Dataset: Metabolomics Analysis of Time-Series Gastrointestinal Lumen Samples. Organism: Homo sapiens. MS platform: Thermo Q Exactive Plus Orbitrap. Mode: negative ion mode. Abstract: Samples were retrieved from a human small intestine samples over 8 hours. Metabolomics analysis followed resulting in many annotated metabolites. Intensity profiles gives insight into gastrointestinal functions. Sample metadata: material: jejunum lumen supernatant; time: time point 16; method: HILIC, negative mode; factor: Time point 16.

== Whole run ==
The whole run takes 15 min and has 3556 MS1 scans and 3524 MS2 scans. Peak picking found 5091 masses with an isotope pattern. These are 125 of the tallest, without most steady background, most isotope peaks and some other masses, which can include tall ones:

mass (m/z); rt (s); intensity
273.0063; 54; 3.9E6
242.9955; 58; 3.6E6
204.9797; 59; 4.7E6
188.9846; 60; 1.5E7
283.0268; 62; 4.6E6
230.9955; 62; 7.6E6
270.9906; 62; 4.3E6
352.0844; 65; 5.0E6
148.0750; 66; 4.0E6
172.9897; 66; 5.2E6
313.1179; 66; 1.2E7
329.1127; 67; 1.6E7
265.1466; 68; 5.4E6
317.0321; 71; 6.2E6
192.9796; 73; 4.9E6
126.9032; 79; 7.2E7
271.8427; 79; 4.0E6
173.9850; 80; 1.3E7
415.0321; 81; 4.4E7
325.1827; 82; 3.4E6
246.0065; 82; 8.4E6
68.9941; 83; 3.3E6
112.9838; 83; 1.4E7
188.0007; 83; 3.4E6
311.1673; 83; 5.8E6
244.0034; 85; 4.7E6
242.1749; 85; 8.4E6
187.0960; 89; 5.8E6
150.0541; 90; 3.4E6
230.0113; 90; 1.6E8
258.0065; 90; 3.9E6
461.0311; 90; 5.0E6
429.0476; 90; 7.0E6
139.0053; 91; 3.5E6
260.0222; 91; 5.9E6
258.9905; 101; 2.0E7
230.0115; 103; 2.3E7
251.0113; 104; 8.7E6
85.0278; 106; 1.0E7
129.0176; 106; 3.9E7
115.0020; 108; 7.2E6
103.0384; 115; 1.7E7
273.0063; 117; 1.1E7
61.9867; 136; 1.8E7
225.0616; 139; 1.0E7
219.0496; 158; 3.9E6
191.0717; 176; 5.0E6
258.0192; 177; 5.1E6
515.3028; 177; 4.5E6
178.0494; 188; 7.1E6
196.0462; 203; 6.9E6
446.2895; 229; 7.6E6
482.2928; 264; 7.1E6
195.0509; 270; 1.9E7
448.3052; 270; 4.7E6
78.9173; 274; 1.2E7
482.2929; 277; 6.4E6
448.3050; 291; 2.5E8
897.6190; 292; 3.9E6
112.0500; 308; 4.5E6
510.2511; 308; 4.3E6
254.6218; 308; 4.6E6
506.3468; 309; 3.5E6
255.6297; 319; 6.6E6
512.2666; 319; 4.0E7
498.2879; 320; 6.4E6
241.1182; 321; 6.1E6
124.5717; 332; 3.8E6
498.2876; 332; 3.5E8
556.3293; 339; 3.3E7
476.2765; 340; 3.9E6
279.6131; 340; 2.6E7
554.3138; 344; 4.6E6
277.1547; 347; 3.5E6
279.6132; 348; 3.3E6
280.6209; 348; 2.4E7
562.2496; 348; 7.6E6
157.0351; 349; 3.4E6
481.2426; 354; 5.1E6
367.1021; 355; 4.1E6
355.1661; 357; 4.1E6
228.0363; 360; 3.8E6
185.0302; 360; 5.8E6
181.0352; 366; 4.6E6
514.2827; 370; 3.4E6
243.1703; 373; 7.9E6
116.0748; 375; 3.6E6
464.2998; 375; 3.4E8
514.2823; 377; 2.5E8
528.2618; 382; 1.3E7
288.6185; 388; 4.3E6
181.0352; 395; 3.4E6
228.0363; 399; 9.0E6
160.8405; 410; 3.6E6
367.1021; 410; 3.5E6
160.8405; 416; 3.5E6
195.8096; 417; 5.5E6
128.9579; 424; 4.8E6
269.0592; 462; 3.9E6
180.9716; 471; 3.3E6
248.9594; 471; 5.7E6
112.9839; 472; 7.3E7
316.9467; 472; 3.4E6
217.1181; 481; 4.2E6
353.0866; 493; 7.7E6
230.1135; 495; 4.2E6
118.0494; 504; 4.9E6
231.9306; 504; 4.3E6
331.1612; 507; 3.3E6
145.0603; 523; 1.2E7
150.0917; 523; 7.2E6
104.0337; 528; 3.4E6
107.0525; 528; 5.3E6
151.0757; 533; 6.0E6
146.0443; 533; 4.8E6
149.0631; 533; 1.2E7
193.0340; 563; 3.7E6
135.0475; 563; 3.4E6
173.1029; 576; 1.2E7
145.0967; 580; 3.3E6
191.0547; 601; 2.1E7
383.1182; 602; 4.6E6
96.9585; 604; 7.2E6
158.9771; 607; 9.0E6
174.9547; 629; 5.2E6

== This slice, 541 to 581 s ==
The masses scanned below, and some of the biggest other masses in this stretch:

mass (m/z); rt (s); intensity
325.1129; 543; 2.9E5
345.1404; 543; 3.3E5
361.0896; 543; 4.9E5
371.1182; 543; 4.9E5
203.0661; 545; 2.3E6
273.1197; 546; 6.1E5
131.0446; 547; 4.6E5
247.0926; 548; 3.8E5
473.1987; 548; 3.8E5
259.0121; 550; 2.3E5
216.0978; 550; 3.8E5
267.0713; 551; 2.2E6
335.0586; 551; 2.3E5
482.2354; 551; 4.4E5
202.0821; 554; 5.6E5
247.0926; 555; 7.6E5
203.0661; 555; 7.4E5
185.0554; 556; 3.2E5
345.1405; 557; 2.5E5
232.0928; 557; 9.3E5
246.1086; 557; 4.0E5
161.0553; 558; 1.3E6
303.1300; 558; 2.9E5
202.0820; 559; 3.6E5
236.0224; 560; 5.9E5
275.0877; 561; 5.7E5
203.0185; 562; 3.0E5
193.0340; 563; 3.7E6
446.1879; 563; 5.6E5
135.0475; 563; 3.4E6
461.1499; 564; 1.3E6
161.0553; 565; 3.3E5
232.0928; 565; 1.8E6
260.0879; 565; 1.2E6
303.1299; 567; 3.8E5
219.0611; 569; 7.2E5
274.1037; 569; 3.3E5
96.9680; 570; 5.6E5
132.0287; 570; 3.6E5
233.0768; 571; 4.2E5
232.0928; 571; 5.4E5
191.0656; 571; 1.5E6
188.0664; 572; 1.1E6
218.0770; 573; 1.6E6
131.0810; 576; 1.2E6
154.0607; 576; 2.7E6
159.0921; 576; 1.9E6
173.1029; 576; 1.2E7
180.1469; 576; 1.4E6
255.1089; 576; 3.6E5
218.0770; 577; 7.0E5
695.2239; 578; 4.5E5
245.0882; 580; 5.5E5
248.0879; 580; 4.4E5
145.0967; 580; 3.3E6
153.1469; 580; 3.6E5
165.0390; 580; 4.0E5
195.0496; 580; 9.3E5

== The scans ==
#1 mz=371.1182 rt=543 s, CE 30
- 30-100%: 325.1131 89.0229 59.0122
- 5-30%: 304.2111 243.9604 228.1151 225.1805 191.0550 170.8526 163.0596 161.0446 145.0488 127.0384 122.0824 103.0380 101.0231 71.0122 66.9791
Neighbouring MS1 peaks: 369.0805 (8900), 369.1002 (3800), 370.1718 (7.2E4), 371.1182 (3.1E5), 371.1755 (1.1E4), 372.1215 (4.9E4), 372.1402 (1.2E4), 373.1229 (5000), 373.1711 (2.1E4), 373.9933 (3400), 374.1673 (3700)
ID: Composition C13H23O12-; not identified further. Likely class: Organooxygen compounds.
Assigned peaks:
- m/z 325.1131 C12H21O10- (CH2O2 lost)
- m/z 191.0550 C7H11O6-
- m/z 163.0596 C6H11O5-
- m/z 161.0446 C6H9O5-
- m/z 145.0488 C6H9O4-
- m/z 127.0384 C6H7O3-
- m/z 103.0380 C4H7O3-
- m/z 101.0231 C4H5O3-
- m/z 89.0229 C3H5O3-
- m/z 71.0122 C3H3O2-
- m/z 59.0122 C2H3O2-

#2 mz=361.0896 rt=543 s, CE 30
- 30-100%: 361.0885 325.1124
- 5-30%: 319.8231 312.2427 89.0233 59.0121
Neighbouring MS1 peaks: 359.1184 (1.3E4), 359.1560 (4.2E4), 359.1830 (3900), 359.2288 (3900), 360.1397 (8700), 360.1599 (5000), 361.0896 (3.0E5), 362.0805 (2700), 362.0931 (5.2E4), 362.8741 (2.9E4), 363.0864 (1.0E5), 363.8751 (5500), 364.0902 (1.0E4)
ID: Appears at about the same time as scan 1, and the two masses fit one molecule, C12H22O10, as [M+HCOO]- there and [M+Cl]- here. That would make the ion C12H22ClO10-.
Assigned peaks:
- m/z 361.0885 precursor
- m/z 325.1124 C12H21O10- (HCl lost)
- m/z 89.0233 C3H5O3-
- m/z 59.0121 C2H3O2-

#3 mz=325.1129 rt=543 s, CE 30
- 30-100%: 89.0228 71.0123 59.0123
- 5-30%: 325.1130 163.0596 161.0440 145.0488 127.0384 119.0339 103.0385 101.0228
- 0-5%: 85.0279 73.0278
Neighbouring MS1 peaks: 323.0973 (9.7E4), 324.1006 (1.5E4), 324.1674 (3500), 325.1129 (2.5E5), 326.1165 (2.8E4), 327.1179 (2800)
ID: Elutes with scan 1, and the two masses fit one molecule, C12H22O10, as [M+HCOO]- there and [M-H]- here. So this ion is probably C12H21O10-.
Assigned peaks:
- m/z 325.1130 precursor
- m/z 163.0596 C6H11O5-
- m/z 161.0440 C6H9O5-
- m/z 145.0488 C6H9O4-
- m/z 127.0384 C6H7O3-
- m/z 119.0339 C4H7O4-
- m/z 103.0385 C4H7O3-
- m/z 101.0228 C4H5O3-
- m/z 89.0228 C3H5O3-
- m/z 85.0279 C4H5O2-
- m/z 71.0123 C3H3O2-
- m/z 59.0123 C2H3O2-

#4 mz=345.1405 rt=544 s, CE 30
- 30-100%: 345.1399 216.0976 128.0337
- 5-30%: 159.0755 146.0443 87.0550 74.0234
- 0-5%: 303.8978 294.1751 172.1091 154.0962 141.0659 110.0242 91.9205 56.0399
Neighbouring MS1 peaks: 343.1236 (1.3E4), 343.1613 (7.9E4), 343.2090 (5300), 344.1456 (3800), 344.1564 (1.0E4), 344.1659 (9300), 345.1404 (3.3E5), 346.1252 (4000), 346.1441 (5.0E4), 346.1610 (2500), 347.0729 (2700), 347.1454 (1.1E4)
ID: Losses from the precursor: C5H7NO3 to 216.0976. Small ions: 159.0755 C6H11N2O3-, 128.0337 C5H6NO3-, 87.0550 C3H7N2O-, 74.0234 C2H4NO2-. Tentative formulas, best first: C13H21N4O7- 0.46. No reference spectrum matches.

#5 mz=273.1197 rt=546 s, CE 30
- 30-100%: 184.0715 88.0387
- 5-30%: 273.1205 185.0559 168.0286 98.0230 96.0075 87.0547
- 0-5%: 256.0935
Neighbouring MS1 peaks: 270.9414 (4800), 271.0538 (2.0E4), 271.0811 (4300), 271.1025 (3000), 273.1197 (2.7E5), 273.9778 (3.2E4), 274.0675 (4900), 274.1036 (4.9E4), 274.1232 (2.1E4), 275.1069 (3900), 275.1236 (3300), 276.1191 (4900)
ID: Composition C10H17N4O5-; not identified further.
Assigned peaks:
- m/z 273.1205 precursor
- m/z 185.0559 C7H9N2O4- (C3H8N2O lost)
- m/z 184.0715 C7H10N3O3- (C3H7NO2 lost)
- m/z 168.0286 C7H6NO4-
- m/z 98.0230 C4H4NO2-
- m/z 96.0075 C4H2NO2-
- m/z 88.0387 C3H6NO2-
- m/z 87.0547 C3H7N2O-

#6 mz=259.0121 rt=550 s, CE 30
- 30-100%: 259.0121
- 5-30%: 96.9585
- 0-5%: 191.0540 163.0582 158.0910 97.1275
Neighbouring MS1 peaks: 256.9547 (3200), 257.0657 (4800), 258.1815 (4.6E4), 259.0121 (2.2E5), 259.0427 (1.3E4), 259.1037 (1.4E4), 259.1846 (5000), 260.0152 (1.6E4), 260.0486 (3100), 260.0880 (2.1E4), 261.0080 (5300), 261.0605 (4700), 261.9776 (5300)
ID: C6H11O9S-; most likely C6H12O9S as [M-H]-. No structure assigned.
Assigned peaks:
- m/z 259.0121 precursor
- m/z 96.9585 HO4S-
Structure candidates for C6H12O9S [M-H]-, most likely first:
- 3-O-sulfo-galactopyranose, O=S(=O)(O)OC1C(O)C(O)OC(CO)C1O, p=0.27
- galactose 6-sulfate, O=S(=O)(O)OCC1OC(O)C(O)C(O)C1O, p=0.14
- 4-(Hydrogen sulfate)-galactopyranose, O=S(=O)(O)OC1C(CO)OC(O)C(O)C1O, p=0.08
- O=CC(OS(=O)(=O)O)C(O)C(O)C(O)CO, p=0.05
- something else, p=0.46

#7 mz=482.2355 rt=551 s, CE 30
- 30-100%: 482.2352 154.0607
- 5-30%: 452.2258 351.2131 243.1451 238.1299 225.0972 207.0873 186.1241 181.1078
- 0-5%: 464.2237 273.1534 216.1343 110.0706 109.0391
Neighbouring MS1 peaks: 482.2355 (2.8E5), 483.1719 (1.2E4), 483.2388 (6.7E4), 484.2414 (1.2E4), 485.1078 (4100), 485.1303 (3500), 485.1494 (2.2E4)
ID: C20H32N7O7-; most likely C20H33N7O7 as [M-H]-. No structure assigned. Likely class: Polypeptides.
Assigned peaks:
- m/z 482.2352 precursor
- m/z 464.2237 C20H30N7O6- (H2O lost)
- m/z 273.1534 C11H21N4O4-
- m/z 207.0873 C9H11N4O2-
- m/z 181.1078 C8H13N4O-
- m/z 154.0607 C6H8N3O2-
- m/z 110.0706 C5H8N3-

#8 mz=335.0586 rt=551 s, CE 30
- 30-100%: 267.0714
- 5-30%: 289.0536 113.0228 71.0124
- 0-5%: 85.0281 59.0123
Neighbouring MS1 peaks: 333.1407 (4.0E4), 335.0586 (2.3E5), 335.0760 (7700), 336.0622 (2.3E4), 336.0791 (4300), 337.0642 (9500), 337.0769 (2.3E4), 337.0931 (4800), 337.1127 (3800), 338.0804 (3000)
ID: Composition C10H16NaO11-; not identified further. This ion alone may not settle the call.
Assigned peaks:
- m/z 267.0714 C9H15O9- (CHNaO2 lost)
- m/z 113.0228 C5H5O3-
- m/z 71.0124 C3H3O2-
- m/z 59.0123 C2H3O2-

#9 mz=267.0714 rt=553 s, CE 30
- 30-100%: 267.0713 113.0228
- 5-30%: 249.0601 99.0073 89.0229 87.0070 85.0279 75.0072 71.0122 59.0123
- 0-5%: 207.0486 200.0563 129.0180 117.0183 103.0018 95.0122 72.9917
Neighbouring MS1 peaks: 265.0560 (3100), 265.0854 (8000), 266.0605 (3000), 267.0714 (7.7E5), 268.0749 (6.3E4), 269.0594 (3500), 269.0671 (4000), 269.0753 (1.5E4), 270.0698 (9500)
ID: C9H15O9-; most likely C9H16O9 as [M-H]-. No structure assigned.
Assigned peaks:
- m/z 267.0713 precursor
- m/z 249.0601 C9H13O8- (H2O lost)
- m/z 207.0486 C7H11O7- (C2H4O2 lost)
- m/z 113.0228 C5H5O3-
- m/z 99.0073 C4H3O3-
- m/z 95.0122 C5H3O2-
- m/z 89.0229 C3H5O3-
- m/z 87.0070 C3H3O3-
- m/z 85.0279 C4H5O2-
- m/z 75.0072 C2H3O3-
- m/z 71.0122 C3H3O2-
- m/z 59.0123 C2H3O2-
Structure candidates for C9H16O9 [M-H]-, most likely first:
- O=C(O)C1OC(OCC(O)CO)C(O)C(O)C1O (in silico), p=0.06
- O=C(O)C1OC(C(O)C(O)CO)C(O)C(O)C1O, p=0.05
- O=C(O)C1OC(OC(CO)CO)C(O)C(O)C1O (in silico), p=0.04
- something else, p=0.85

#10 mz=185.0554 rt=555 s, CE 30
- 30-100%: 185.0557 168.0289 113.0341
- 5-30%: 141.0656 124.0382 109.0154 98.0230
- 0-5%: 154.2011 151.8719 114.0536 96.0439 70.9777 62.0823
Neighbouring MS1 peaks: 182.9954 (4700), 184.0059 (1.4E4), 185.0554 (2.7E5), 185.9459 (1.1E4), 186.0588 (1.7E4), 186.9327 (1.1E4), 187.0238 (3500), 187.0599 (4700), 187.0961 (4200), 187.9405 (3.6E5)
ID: Best ion formula, uncertain: C7H9N2O4-. Likely class: Carboxylic acids and derivatives. Possibly formed in the source.
Assigned peaks:
- m/z 185.0557 precursor
- m/z 168.0289 C7H6NO4- (NH3 lost)
- m/z 141.0656 C6H9N2O2- (CO2 lost)
- m/z 124.0382 C6H6NO2- (CH3NO2 lost)
- m/z 113.0341 C4H5N2O2- (C3H4O2 lost)
- m/z 98.0230 C4H4NO2- (C3H5NO2 lost)
- m/z 96.0439 C5H6NO- (C2H3NO3 lost)

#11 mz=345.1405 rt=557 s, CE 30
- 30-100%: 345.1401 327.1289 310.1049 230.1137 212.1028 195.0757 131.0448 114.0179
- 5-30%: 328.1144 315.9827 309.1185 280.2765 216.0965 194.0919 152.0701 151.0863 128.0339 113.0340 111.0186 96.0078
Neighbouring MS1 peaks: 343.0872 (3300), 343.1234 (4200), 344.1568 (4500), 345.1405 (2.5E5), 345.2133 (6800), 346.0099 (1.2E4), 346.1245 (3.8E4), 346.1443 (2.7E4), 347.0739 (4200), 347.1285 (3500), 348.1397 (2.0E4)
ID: [M-H]- of C13H22N4O7; a weak lead is Asp-Val-Asn, CC(C)C(NC(=O)C(N)CC(=O)O)C(=O)NC(CC(N)=O)C(=O)O or something close to it.
Assigned peaks:
- m/z 345.1401 precursor
- m/z 327.1289 C13H19N4O6- (H2O lost)
- m/z 309.1185 C13H17N4O5- (2 H2O lost)
- m/z 216.0965 C8H14N3O4-
- m/z 212.1028 C9H14N3O3-
- m/z 195.0757 C9H11N2O3-
- m/z 194.0919 C9H12N3O2-
- m/z 152.0701 C8H10NO2-
- m/z 151.0863 C8H11N2O-
- m/z 131.0448 C4H7N2O3-
- m/z 128.0339 C5H6NO3-
- m/z 114.0179 C4H4NO3-
- m/z 113.0340 C4H5N2O2-
- m/z 111.0186 C4H3N2O2-
- m/z 96.0078 C4H2NO2-
Structure candidates for C13H22N4O7 [M-H]-, most likely first:
- Asp-Val-Asn, CC(C)C(NC(=O)C(N)CC(=O)O)C(=O)NC(CC(N)=O)C(=O)O, p=0.42
- something else, p=0.58

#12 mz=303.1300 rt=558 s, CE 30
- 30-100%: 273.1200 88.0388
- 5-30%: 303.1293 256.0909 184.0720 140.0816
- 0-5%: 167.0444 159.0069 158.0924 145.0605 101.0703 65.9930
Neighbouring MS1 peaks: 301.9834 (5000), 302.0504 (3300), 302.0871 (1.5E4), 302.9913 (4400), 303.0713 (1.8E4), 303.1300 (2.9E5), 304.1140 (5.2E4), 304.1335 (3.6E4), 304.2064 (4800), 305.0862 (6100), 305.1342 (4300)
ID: Composition C11H19N4O6-; not identified further. This scan alone may not settle the call.

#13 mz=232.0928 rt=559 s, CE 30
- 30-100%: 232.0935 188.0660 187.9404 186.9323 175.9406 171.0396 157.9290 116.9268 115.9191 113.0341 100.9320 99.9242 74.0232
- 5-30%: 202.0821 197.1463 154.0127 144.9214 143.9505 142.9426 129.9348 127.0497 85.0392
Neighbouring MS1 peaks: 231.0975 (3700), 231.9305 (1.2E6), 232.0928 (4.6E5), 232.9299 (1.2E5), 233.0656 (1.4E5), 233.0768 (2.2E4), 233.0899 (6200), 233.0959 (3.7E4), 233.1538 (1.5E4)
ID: C8H14N3O5-; most likely C8H15N3O5 as [M-H]-. No structure assigned. Much of the strong signal is not assigned to this ion. The spectrum may be mixed.

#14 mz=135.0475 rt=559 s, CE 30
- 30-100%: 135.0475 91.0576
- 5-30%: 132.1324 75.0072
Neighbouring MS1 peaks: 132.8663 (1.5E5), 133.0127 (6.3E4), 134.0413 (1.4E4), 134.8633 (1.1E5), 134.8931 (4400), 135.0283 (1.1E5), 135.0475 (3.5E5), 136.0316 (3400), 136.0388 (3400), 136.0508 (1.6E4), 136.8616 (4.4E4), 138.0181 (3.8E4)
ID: Best ion formula, uncertain: C5H11O2S-.
Assigned peaks:
- m/z 135.0475 precursor
- m/z 91.0576 C4H11S- (CO2 lost)

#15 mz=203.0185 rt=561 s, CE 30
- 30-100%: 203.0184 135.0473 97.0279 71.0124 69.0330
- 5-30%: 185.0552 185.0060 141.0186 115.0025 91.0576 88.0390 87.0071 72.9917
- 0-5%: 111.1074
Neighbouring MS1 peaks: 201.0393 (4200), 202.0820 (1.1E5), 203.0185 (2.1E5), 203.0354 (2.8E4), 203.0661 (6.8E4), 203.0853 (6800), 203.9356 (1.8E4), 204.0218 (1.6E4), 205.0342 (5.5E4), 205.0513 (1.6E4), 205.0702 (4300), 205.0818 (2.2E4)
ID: C7H7O7-; most likely C7H8O7 as [M-H]-. No structure assigned.
Assigned peaks:
- m/z 203.0184 precursor
- m/z 185.0060 C7H5O6- (H2O lost)
- m/z 141.0186 C6H5O4- (CH2O3 lost)
- m/z 115.0025 C4H3O4- (C3H4O3 lost)
- m/z 97.0279 C5H5O2-
- m/z 87.0071 C3H3O3-
- m/z 72.9917 C2HO3-
- m/z 71.0124 C3H3O2-
- m/z 69.0330 C4H5O-
Structure candidates for C7H8O7 [M-H]-, most likely first:
- O=C(O)CC(O)C1OC(=O)C(O)=C1O, p=0.24
- Daucic acid, O=C(O)C1=CC(O)C(O)C(C(=O)O)O1, p=0.12
- something else, p=0.64

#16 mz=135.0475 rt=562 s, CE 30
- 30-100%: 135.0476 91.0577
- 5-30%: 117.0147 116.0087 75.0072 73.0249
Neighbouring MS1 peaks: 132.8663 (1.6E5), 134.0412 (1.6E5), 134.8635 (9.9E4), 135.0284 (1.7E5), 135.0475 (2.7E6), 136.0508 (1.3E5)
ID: Losses from the precursor: CO2 to 91.0577. Tentative formulas, best first: C5H11O2S- 0.10. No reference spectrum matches.

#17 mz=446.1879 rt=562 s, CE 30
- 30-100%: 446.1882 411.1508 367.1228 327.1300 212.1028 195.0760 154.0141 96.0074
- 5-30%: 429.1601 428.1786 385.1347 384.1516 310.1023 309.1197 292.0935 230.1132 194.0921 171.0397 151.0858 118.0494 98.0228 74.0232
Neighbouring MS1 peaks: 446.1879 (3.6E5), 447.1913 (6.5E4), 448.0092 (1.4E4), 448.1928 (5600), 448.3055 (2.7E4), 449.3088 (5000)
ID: C17H28N5O9-; most likely C17H29N5O9 as [M-H]-. No structure assigned. Likely class: Polypeptides.
Assigned peaks:
- m/z 446.1882 precursor
- m/z 429.1601 C17H25N4O9- (NH3 lost)
- m/z 411.1508 C17H23N4O8- (H2O + NH3 lost)
- m/z 385.1347 C15H21N4O8- (C2H7NO lost)
- m/z 367.1228 C15H19N4O7-
- m/z 310.1023 C13H16N3O6-
- m/z 230.1132 C9H16N3O4-
- m/z 212.1028 C9H14N3O3-
- m/z 195.0760 C9H11N2O3-
- m/z 194.0921 C9H12N3O2-
- m/z 171.0397 C6H7N2O4-
- m/z 154.0141 C6H4NO4-
- m/z 151.0858 C8H11N2O-
- m/z 118.0494 C4H8NO3-
- m/z 98.0228 C4H4NO2-
- m/z 96.0074 C4H2NO2-
- m/z 74.0232 C2H4NO2-

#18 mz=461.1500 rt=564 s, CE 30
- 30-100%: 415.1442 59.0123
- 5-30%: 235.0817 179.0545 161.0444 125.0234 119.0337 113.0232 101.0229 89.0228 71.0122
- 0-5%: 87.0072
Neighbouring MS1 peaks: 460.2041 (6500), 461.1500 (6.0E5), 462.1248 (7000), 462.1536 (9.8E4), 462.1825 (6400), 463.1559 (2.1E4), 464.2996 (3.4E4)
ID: Composition C16H29O15-; not identified further. Likely class: Glycerolipids.
Assigned peaks:
- m/z 415.1442 C15H27O13- (CH2O2 lost)
- m/z 179.0545 C6H11O6-
- m/z 161.0444 C6H9O5-
- m/z 125.0234 C6H5O3-
- m/z 119.0337 C4H7O4-
- m/z 113.0232 C5H5O3-
- m/z 101.0229 C4H5O3-
- m/z 89.0228 C3H5O3-
- m/z 71.0122 C3H3O2-
- m/z 59.0123 C2H3O2-

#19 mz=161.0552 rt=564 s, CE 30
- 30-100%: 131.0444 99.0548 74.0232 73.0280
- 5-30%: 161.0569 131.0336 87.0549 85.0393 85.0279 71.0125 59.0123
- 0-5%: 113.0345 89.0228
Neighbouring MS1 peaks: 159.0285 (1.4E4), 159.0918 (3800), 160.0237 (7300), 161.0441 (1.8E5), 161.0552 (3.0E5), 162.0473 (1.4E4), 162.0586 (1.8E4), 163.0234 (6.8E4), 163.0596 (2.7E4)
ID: Losses from the precursor: CH2O to 131.0444, C2H2O3 to 87.0549. Small ions: 87.0549 C3H7N2O-, 85.0393 C3H5N2O-, 74.0232 C2H4NO2-, 73.0280 C3H5O2-, 71.0125 C3H3O2-, 59.0123 C2H3O2-. Possible markers: 74.0232 (glycinate). No confident formula. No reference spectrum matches.

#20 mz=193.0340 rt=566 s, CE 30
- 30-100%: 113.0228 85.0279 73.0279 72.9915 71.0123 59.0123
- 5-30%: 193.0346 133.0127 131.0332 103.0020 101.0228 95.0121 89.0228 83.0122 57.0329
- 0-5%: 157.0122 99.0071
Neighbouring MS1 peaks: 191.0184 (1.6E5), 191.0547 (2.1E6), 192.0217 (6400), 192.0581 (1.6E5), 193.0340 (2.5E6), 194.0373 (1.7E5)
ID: [M-H]- of C6H10O7; a weak lead is 2,3,4,5-tetrahydroxy-6-oxohexanoic acid, O=CC(O)C(O)C(O)C(O)C(=O)O or something close to it. Likely class: Organooxygen compounds.
Assigned peaks:
- m/z 193.0346 precursor
- m/z 157.0122 C6H5O5- (2 H2O lost)
- m/z 133.0127 C4H5O5- (C2H4O2 lost)
- m/z 131.0332 C5H7O4- (CH2O3 lost)
- m/z 113.0228 C5H5O3- (CH4O4 lost)
- m/z 103.0020 C3H3O4- (C3H6O3 lost)
- m/z 101.0228 C4H5O3- (C2H4O4 lost)
- m/z 99.0071 C4H3O3- (C2H6O4 lost)
- m/z 95.0121 C5H3O2-
- m/z 89.0228 C3H5O3-
- m/z 85.0279 C4H5O2-
- m/z 83.0122 C4H3O2-
- m/z 73.0279 C3H5O2-
- m/z 72.9915 C2HO3-
- m/z 71.0123 C3H3O2-
- m/z 59.0123 C2H3O2-
- m/z 57.0329 C3H5O-

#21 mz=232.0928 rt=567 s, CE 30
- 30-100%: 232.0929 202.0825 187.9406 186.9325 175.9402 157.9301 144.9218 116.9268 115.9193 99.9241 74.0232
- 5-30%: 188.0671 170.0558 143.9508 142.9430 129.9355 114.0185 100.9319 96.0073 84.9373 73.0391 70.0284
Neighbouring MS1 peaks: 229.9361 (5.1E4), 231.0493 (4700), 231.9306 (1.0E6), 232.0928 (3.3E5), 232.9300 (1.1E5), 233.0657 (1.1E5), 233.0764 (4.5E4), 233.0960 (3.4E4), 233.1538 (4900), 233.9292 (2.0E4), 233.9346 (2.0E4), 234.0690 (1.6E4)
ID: C8H14N3O5-; most likely C8H15N3O5 as [M-H]-. No structure assigned. Much of the strong signal is not assigned to this ion. The spectrum may be mixed.

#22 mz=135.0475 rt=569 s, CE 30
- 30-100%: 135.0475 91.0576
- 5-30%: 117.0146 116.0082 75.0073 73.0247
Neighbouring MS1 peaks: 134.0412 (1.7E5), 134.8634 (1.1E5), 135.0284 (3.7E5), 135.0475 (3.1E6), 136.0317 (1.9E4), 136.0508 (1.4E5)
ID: Losses from the precursor: CO2 to 91.0576. Tentative formulas, best first: C5H11O2S- 0.10. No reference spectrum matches.

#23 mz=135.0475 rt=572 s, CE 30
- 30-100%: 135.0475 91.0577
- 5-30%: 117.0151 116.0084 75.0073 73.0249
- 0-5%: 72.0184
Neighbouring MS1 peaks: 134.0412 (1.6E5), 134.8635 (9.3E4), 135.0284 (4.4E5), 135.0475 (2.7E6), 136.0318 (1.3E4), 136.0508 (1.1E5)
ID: Losses from the precursor: CO2 to 91.0577. No confident formula. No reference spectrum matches.

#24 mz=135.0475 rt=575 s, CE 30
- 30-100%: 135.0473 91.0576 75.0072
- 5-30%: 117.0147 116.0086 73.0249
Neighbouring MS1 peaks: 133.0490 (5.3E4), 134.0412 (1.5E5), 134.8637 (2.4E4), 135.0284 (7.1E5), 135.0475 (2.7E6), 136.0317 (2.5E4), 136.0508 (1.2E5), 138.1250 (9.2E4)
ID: Losses from the precursor: CO2 to 91.0576. No confident formula. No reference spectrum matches.

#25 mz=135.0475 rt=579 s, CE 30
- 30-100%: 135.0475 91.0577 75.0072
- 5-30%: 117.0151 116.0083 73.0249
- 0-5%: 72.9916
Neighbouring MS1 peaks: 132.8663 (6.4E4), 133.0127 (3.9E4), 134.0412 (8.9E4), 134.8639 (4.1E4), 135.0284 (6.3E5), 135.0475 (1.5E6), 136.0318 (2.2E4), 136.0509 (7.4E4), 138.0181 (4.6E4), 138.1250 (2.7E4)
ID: Losses from the precursor: CO2 to 91.0577. No confident formula. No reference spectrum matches.

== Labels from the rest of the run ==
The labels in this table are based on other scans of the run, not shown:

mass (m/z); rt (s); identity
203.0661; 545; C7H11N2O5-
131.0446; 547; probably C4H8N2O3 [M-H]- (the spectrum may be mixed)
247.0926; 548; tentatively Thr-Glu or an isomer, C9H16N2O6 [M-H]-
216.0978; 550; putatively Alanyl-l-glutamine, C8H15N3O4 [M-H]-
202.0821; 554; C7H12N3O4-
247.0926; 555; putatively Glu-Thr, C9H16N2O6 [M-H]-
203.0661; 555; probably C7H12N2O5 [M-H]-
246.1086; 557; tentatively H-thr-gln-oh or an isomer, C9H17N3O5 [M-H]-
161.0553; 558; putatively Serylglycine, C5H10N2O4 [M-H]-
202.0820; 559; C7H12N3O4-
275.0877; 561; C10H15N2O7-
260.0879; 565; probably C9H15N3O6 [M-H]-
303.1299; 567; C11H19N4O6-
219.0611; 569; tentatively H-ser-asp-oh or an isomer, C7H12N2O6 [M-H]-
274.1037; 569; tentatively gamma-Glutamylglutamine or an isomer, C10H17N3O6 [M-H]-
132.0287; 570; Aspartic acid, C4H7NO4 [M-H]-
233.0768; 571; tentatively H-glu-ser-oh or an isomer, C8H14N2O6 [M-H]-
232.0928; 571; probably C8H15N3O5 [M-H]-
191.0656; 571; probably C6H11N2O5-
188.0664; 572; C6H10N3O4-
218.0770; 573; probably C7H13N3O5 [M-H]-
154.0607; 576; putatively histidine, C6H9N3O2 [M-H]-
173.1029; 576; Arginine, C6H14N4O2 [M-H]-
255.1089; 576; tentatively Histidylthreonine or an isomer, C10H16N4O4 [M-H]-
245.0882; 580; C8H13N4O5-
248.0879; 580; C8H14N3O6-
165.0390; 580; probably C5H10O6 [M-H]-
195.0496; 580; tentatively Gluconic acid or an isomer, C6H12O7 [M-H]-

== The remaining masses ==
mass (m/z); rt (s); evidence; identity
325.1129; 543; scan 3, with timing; probably [M-H]- of the molecule that gives 371.1182 (C12H22O10)
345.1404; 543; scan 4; unlabelled
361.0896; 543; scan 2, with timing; probably [M+Cl]- of the molecule that gives 371.1182 (C12H22O10)
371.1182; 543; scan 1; C13H23O12-, which with 325.1129 and 361.0896 fits [M+HCOO]- of C12H22O10
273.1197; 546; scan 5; C10H17N4O5-
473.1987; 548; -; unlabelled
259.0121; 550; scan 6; probably C6H12O9S [M-H]-
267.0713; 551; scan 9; probably C9H16O9 [M-H]-
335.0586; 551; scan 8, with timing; probably [M-H+HCOONa]- of the molecule that gives 267.0713 (C9H16O9)
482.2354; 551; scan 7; probably C20H33N7O7 [M-H]-
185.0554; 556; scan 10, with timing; probably [M-H-H2O]- of the molecule that gives 203.0661 (C7H12N2O5)
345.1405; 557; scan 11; tentatively Asp-Val-Asn or an isomer, C13H22N4O7 [M-H]-
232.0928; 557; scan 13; probably C8H15N3O5 [M-H]- (the spectrum may be mixed)
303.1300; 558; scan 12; probably C11H19N4O6-
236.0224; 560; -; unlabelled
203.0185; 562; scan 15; probably C7H8O7 [M-H]-
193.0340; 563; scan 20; tentatively 2,3,4,5-tetrahydroxy-6-oxohexanoic acid or an isomer, C6H10O7 [M-H]-
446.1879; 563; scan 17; probably C17H29N5O9 [M-H]-
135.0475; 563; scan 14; tentatively C5H11O2S-
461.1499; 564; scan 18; C16H29O15-
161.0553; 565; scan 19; unlabelled
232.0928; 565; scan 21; probably C8H15N3O5 [M-H]- (the spectrum may be mixed)
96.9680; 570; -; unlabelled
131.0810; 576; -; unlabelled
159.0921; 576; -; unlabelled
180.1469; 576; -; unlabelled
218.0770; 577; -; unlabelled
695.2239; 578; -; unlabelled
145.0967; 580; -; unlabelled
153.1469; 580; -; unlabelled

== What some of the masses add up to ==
- At 543 s, 3 masses probably come from one molecule, C12H22O10: 371.1182 [M+HCOO]-, 325.1129 [M-H]- and 361.0896 [M+Cl]-.
- At 551 s, 2 masses probably come from one molecule, C9H16O9: 267.0713 [M-H]- and 335.0586 [M-H+HCOONa]-.
- At 555 s, 2 masses probably come from one molecule, C7H12N2O5: 203.0661 [M-H]- and 185.0554 [M-H-H2O]-.